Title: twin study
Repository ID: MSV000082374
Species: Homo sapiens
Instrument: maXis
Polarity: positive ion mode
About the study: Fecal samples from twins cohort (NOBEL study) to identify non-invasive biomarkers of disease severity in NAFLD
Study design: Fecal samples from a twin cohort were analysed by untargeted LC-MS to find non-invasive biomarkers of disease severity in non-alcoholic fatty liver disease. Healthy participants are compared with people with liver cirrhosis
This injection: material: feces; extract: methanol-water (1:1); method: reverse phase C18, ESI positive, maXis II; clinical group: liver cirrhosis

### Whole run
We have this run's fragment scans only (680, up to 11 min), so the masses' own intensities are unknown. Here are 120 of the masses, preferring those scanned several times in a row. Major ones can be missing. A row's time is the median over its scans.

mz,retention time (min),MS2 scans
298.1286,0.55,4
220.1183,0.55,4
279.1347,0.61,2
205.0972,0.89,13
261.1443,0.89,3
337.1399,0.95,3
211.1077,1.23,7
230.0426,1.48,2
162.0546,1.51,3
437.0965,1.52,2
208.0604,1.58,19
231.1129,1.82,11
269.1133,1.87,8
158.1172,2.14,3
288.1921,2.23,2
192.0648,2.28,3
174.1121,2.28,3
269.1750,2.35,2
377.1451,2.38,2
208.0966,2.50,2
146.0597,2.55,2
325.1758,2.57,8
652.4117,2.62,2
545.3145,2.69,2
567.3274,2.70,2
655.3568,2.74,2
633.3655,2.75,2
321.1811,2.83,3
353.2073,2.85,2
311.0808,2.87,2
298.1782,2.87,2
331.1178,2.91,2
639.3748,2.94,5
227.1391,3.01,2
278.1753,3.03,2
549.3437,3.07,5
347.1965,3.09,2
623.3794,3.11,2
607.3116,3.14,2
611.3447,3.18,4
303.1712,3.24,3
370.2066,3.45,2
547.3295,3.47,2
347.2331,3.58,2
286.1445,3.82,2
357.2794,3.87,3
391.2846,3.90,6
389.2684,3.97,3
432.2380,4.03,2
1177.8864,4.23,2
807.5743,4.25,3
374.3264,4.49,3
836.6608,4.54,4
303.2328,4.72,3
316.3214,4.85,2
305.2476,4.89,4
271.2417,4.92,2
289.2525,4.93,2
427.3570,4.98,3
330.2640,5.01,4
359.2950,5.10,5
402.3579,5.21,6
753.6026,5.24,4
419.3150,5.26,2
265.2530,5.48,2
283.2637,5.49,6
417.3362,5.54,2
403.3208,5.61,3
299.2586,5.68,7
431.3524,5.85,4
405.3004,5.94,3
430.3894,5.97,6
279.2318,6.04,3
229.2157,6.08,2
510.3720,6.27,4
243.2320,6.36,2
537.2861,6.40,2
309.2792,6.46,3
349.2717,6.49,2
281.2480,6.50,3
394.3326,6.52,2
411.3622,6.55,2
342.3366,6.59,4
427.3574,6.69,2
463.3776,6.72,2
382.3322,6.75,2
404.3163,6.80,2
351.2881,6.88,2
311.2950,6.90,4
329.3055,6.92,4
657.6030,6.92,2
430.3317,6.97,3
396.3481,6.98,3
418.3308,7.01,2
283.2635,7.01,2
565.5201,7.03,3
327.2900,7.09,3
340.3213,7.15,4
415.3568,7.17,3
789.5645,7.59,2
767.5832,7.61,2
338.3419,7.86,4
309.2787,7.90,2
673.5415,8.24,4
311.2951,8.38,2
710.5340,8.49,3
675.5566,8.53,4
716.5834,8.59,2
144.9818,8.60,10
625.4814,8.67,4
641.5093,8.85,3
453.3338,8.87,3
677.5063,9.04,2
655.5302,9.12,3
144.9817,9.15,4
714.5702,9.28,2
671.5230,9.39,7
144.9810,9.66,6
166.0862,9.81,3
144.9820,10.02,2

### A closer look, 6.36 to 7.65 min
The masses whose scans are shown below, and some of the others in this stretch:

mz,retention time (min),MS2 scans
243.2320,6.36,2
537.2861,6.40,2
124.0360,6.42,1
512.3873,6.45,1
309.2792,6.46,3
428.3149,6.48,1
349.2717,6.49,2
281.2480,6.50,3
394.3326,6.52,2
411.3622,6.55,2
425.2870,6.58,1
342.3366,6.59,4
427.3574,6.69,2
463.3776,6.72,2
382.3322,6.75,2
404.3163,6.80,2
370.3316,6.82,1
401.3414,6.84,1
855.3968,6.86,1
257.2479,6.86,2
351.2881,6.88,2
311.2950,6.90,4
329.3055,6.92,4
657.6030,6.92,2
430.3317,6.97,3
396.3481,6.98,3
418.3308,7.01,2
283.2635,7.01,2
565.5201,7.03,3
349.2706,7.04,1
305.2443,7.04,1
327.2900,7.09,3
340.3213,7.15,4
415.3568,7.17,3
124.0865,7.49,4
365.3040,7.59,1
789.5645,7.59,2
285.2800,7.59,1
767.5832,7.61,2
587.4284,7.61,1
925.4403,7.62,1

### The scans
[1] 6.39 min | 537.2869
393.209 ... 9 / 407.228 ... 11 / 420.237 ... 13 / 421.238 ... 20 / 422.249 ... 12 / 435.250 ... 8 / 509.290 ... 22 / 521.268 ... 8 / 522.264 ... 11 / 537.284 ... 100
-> Ion formula probably C33H37N4O3+. This scan alone may not settle the call. Confidence 0.73.
Annotated peaks:
  537.284 C33H37N4O3+ (precursor)
  522.264 C32H34N4O3+•
  521.268 C33H35N3O3+•
  509.290 C32H37N4O2+ (CO lost)
  435.250 C26H33N3O3+•
  422.249 C30H32NO+ (C3H5N3O2 lost)
  421.238 C28H29N4+ (C5H8O3 lost)
  420.237 C26H32N2O3+•
  393.209 C28H27NO+•

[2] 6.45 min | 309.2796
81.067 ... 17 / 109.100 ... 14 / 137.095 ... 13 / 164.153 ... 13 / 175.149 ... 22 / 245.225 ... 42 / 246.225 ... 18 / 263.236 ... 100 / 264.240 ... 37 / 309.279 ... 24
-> Tentatively the lipid FA 18:2 ethyl ester (C20H36O2, [M+H]+). Confidence 0.56.
Annotated peaks:
  309.279 C20H37O2+ (precursor)
  263.236 C18H31O+ (C2H6O lost)
  245.225 C18H29+
  137.095 C9H13O+ (C11H24O lost)

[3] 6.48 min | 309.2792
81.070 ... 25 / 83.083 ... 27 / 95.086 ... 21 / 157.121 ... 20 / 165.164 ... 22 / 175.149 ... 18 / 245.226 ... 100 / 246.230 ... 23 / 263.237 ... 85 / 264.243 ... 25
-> Likely the lipid FA 18:2 ethyl ester (C20H36O2, [M+H]+). This scan alone may not settle the call. Confidence 0.71.
Annotated peaks:
  263.237 C18H31O+ (C2H6O lost)
  245.226 C18H29+
  165.164 C12H21+ (C8H16O2 lost)
  157.121 C9H17O2+ (C11H20 lost)
  95.086 C7H11+
  81.070 C6H9+

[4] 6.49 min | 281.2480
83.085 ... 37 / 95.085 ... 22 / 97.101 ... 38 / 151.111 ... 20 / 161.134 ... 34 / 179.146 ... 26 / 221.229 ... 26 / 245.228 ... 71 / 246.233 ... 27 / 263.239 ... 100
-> The ion is C18H33O2+. This scan alone may not settle the call.

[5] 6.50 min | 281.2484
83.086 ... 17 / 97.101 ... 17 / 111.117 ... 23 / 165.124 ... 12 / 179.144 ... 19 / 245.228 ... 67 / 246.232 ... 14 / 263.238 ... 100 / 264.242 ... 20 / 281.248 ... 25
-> The ion is C18H33O2+. This scan alone may not settle the call.

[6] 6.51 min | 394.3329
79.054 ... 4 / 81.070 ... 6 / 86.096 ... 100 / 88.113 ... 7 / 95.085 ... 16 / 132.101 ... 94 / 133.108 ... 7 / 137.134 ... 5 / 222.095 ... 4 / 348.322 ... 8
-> Tentatively the lipid FA 18:2 amide of leucine (C24H43NO3, [M+H]+). Confidence 0.63.
Annotated peaks:
  132.101 C6H14NO2+
  95.085 C7H11+
  86.096 C5H12N+
  81.070 C6H9+
  79.054 C6H7+

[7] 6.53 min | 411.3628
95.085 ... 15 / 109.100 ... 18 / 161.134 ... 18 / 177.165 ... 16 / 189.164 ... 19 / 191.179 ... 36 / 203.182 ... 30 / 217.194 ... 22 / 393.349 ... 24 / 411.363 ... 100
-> Ion C29H47O+, likely [M+H]+ of C29H46O; structure open. Confidence 0.85. Likely class: Prenol lipids.
Annotated peaks:
  411.363 C29H47O+ (precursor)
  393.349 C29H45+ (H2O lost)
  217.194 C16H25+ (C13H22O lost)
  191.179 C14H23+
  189.164 C14H21+
  109.100 C8H13+
  95.085 C7H11+
Candidates for C29H46O [M+H]+, with the chance of each:
  0.29 CC1(C)CCC2CCC3(C)C(=CCC4C5(C)CCC(=O)C(C)(C)C5CCC43C)C2C1
  0.03 CC1CCC2(C)CCC3(C)C(=CCC4C5(C)CCC(=O)C(C)C5CCC43C)C2C1C
  0.68 something else

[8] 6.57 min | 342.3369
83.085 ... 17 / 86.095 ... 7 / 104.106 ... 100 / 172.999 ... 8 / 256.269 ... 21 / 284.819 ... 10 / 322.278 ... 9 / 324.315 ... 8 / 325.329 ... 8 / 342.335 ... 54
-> Ion C21H44NO2+, likely [M+H]+ of C21H43NO2; structure open. This scan alone may not settle the call. Confidence 0.87.
Annotated peaks:
  342.335 C21H44NO2+ (precursor)
  104.106 C5H14NO+
  86.095 C5H12N+
  83.085 C6H11+
Candidates for C21H43NO2 [M+H]+, with the chance of each:
  0.32 N-[(2R)-1-hydroxy-3-methylbutan-2-yl]hexadecanamide, CCCCCCCCCCCCCCCC(=O)NC(CO)C(C)C
  0.06 N-(1-hydroxypentyl)hexadecanamide, CCCCCCCCCCCCCCCC(=O)NC(O)CCCC
  0.62 something else

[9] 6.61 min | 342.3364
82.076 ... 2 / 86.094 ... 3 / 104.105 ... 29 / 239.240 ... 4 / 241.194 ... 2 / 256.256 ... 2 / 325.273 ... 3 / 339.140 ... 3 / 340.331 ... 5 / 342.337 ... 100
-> Ion formula probably C21H44NO2+.

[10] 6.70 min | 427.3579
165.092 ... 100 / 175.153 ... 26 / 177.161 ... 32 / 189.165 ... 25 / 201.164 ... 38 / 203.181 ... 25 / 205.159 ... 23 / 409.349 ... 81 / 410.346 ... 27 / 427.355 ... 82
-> Ion formula probably C29H47O2+.

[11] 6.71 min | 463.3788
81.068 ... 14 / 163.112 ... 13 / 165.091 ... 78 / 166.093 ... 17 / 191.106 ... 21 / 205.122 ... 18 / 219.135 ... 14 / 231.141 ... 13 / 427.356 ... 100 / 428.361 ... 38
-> Ion formula probably C29H51O4+. This scan alone may not settle the call. Confidence 0.88.
Annotated peaks:
  427.356 C29H47O2+ (2 H2O lost)
  205.122 C13H17O2+
  191.106 C12H15O2+
  165.091 C10H13O2+
  163.112 C11H15O+

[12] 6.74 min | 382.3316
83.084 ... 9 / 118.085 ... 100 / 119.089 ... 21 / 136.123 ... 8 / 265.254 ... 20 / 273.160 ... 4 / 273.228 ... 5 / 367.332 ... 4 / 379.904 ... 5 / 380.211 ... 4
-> Tentatively the lipid FA 18:1 amide of valine (C23H43NO3, [M+H]+). This scan alone may not settle the call. Confidence 0.57.
Annotated peaks:
  118.085 C5H12NO2+

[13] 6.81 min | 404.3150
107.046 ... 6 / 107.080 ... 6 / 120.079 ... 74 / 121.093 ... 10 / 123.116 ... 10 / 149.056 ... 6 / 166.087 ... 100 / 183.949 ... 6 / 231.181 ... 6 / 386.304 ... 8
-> The ion is C25H42NO3+. This scan alone may not settle the call.

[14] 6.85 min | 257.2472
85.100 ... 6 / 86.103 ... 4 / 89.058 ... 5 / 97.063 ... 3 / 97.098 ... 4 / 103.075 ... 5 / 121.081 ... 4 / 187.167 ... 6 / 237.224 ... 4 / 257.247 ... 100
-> Ion formula probably C16H33O2+.

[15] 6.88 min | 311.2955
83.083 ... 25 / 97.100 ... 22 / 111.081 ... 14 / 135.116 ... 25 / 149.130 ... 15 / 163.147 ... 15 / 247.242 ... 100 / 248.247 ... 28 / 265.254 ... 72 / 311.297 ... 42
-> Ion C20H39O2+, likely [M+H]+ of C20H38O2; structure open.

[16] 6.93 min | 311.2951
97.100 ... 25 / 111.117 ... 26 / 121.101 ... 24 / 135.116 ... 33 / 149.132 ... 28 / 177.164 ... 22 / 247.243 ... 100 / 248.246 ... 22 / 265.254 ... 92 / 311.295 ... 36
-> Ion formula probably C20H39O2+.

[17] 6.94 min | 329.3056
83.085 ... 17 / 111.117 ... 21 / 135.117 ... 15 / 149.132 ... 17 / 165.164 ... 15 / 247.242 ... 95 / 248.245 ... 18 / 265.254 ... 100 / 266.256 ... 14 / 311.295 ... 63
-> Ion C20H41O3+, likely [M+H]+ of C20H40O3; structure open. Confidence 0.96.
Annotated peaks:
  311.295 C20H39O2+ (H2O lost)
  247.242 C18H31+
  149.132 C11H17+
  135.117 C10H15+
  111.117 C8H15+
  83.085 C6H11+
Candidates for C20H40O3 [M+H]+, with the chance of each:
  0.09 ethyl 12-hydroxyoctadecanoate, CCCCCCC(O)CCCCCCCCCCC(=O)OCC
  0.07 ethyl 10-hydroxyoctadecanoate, CCCCCCCCC(O)CCCCCCCCC(=O)OCC
  0.06 ethyl 9-hydroxyoctadecanoate, CCCCCCCCCC(O)CCCCCCCC(=O)OCC
  0.78 something else

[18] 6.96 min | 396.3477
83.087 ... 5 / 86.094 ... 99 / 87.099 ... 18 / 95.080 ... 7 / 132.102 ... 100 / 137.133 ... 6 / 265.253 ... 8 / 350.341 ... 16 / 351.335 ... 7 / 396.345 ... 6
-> The ion is C24H46NO3+. This scan alone may not settle the call. Some main peaks are unassigned, so the spectrum may be mixed.

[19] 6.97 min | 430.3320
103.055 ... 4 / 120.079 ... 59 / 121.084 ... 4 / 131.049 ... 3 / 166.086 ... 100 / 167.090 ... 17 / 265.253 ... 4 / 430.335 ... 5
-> The ion is C27H44NO3+. This scan alone may not settle the call. Confidence 0.97.
Annotated peaks:
  430.335 C27H44NO3+ (precursor)
  166.086 C9H12NO2+

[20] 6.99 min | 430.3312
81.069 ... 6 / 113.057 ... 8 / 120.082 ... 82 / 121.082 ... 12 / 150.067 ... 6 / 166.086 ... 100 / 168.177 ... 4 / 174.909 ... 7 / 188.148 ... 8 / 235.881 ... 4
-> The ion is C27H44NO3+. This scan alone may not settle the call. Confidence 0.97.
Annotated peaks:
  166.086 C9H12NO2+

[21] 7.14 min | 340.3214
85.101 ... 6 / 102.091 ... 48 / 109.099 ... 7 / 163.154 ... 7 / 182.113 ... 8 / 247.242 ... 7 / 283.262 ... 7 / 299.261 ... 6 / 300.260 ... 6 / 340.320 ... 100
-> Ion formula probably C21H42NO2+. Confidence 0.87.
Annotated peaks:
  340.320 C21H42NO2+ (precursor)
  283.262 C18H35O2+ (C3H7N lost)
  247.242 C18H31+
  102.091 C5H12NO+
  85.101 C6H13+

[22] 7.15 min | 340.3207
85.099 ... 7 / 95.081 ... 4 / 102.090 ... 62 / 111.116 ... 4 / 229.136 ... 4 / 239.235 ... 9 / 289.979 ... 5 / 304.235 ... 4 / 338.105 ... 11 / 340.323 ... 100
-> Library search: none. Tentative formulas, best first: C21H42NO2+ 0.08.

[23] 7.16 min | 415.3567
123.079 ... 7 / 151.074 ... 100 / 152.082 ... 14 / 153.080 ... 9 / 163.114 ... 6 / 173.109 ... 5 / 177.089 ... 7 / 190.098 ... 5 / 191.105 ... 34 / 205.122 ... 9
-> Ion formula probably C28H47O2+. This scan alone may not settle the call. Confidence 0.81.
Annotated peaks:
  205.122 C13H17O2+
  191.105 C12H15O2+
  152.082 C9H12O2+•
  151.074 C9H11O2+
  123.079 C8H11O+
Candidates for C28H46O2 [M+H]+, with the chance of each:
  0.10 dehydro-gamma-tocopherol, Cc1c(O)cc2c(c1C)OC(C)(CCCC(C)CCCC(C)CCCC(C)C)C=C2
  0.06 CC(=CCCC1(C)CCc2cc(O)c(C)c(C)c2O1)CCCC(C)CCCC(C)C
  0.06 CC(C)=CCCC(C)CCCC(C)CCCC1(C)CCc2cc(O)c(C)c(C)c2O1
  0.04 CC(=CCCC(C)CCCC1(C)CCc2c(C)c(O)cc(C)c2O1)CCCC(C)C
  0.04 CC(=CCCC(C)CCCC1(C)CCc2cc(O)c(C)c(C)c2O1)CCCC(C)C
  0.70 something else

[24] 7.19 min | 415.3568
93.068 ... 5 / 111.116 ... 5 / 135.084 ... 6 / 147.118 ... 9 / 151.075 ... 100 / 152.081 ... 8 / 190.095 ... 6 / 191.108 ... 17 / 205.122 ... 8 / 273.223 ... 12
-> Ion formula probably C28H47O2+. This scan alone may not settle the call. Confidence 0.81.
Annotated peaks:
  205.122 C13H17O2+
  151.075 C9H11O2+
  111.116 C8H15+
Candidates for C28H46O2 [M+H]+, with the chance of each:
  0.10 dehydro-gamma-tocopherol, Cc1c(O)cc2c(c1C)OC(C)(CCCC(C)CCCC(C)CCCC(C)C)C=C2
  0.06 CC(=CCCC1(C)CCc2cc(O)c(C)c(C)c2O1)CCCC(C)CCCC(C)C
  0.06 CC(C)=CCCC(C)CCCC(C)CCCC1(C)CCc2cc(O)c(C)c(C)c2O1
  0.04 CC(=CCCC(C)CCCC1(C)CCc2c(C)c(O)cc(C)c2O1)CCCC(C)C
  0.04 CC(=CCCC(C)CCCC1(C)CCc2cc(O)c(C)c(C)c2O1)CCCC(C)C
  0.70 something else

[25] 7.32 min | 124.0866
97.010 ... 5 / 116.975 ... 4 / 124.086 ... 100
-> The ion is C6H10N3+. This scan alone may not settle the call.

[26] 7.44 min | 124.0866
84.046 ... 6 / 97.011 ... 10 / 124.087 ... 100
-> The ion is C6H10N3+. This scan alone may not settle the call.

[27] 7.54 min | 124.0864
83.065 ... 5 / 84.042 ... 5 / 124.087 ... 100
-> The ion is C6H10N3+. This scan alone may not settle the call.

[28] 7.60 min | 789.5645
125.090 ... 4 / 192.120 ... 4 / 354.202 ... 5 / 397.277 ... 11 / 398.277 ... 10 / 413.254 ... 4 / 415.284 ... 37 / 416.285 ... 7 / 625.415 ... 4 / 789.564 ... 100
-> Ion C48H78NaO7+, likely [M+Na]+ of C48H78O7; structure open. Confidence 0.76.
Annotated peaks:
  789.564 C48H78NaO7+ (precursor)
  415.284 C26H39O4+
  413.254 C22H37O7+
  398.277 C24H39NaO3+•
  354.202 C19H30O6+•
Candidates for C48H78O7 [M+Na]+, with the chance of each:
  0.05 CC(CCC(=O)O)C1CCC2C3C(O)CC4CC(OC(=O)CCC(C)C5CCC6C7CCC8CC(O)CCC8(C)C7CC(O)C56C)CCC4(C)C3CCC12C
  0.05 CC(CCC(=O)OC1CCC2(C)C(C1)CC(O)C1C2CCC2(C)C(C(C)CCC(=O)O)CCC12)C1CCC2C3C(O)CC4CC(O)CCC4(C)C3CCC12C
  0.04 CC(CCC(=O)OC1CCC2(C)C(CCC3C2CC(O)C2(C)C(C(C)CCC(=O)O)CCC32)C1)C1CCC2C3CCC4CC(O)CCC4(C)C3CC(O)C12C
  0.04 CC(CCC(=O)OC1CC2C(CCC3CC(O)CCC32C)C2CCC(C(C)CCC(=O)O)C12C)C1CCC2C3CCC4CC(O)CCC4(C)C3CC(O)C12C
  0.82 something else

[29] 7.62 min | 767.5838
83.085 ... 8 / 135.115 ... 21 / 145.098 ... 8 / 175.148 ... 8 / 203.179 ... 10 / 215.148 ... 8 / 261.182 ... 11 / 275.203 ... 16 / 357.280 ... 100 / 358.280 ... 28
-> Appears at about the same time as scan 28, and the two masses fit one molecule, C48H78O7, as [M+Na]+ there and [M+H]+ here. The ion is then C48H79O7+.
Annotated peaks:
  357.280 C24H37O2+
  203.179 C15H23+
  175.148 C13H19+
  83.085 C6H11+

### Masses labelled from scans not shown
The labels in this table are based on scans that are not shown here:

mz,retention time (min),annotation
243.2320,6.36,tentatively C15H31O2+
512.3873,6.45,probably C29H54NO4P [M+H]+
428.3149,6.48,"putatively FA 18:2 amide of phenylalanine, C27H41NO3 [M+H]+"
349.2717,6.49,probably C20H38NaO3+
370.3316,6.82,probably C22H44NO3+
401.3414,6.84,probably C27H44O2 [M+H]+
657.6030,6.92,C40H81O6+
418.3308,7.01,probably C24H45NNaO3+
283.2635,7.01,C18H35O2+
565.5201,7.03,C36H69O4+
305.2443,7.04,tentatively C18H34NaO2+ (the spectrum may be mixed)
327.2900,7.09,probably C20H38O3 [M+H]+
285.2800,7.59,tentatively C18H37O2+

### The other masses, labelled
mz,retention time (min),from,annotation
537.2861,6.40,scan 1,tentatively C33H37N4O3+
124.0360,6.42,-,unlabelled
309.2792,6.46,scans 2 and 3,"likely FA 18:2 ethyl ester, C20H36O2 [M+H]+"
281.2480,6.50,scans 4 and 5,probably C18H33O2+
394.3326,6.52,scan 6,"tentatively FA 18:2 amide of leucine, C24H43NO3 [M+H]+"
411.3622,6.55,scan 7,probably C29H46O [M+H]+
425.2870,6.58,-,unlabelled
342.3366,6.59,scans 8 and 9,probably C21H43NO2 [M+H]+
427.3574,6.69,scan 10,tentatively C29H47O2+
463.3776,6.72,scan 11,tentatively C29H51O4+
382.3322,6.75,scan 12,"tentatively FA 18:1 amide of valine, C23H43NO3 [M+H]+"
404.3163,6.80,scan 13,probably C25H42NO3+
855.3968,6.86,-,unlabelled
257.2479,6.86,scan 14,tentatively C16H33O2+
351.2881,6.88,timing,probably [M+Na]+ of the molecule that gives 329.3055 (C20H40O3)
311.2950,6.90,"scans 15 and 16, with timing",probably [M+H-H2O]+ of the molecule that gives 329.3055 (C20H40O3)
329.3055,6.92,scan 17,probably C20H40O3 [M+H]+
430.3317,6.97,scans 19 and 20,probably C27H44NO3+
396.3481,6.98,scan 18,probably C24H46NO3+ (the spectrum may be mixed)
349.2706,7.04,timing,probably [M+Na]+ of the molecule that gives 327.2900 (C20H38O3)
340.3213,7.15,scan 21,tentatively C21H42NO2+
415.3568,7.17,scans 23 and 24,tentatively C28H47O2+
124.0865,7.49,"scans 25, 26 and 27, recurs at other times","probably C6H10N3+ (perhaps background, or a peak's tail)"
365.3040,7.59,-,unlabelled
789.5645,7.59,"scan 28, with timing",probably [M+Na]+ of the molecule that gives 767.5832 (C48H78O7)
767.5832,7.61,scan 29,probably C48H78O7 [M+H]+
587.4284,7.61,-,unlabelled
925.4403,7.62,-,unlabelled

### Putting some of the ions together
- At 6.92 min, 3 masses probably come from one molecule, C20H40O3: 329.3055 [M+H]+, 351.2881 [M+Na]+ and 311.2950 [M+H-H2O]+.
- At 7.09 min, 2 masses probably come from one molecule, C20H38O3: 327.2900 [M+H]+ and 349.2706 [M+Na]+.
- At 7.61 min, 2 masses probably come from one molecule, C48H78O7: 767.5832 [M+H]+ and 789.5645 [M+Na]+.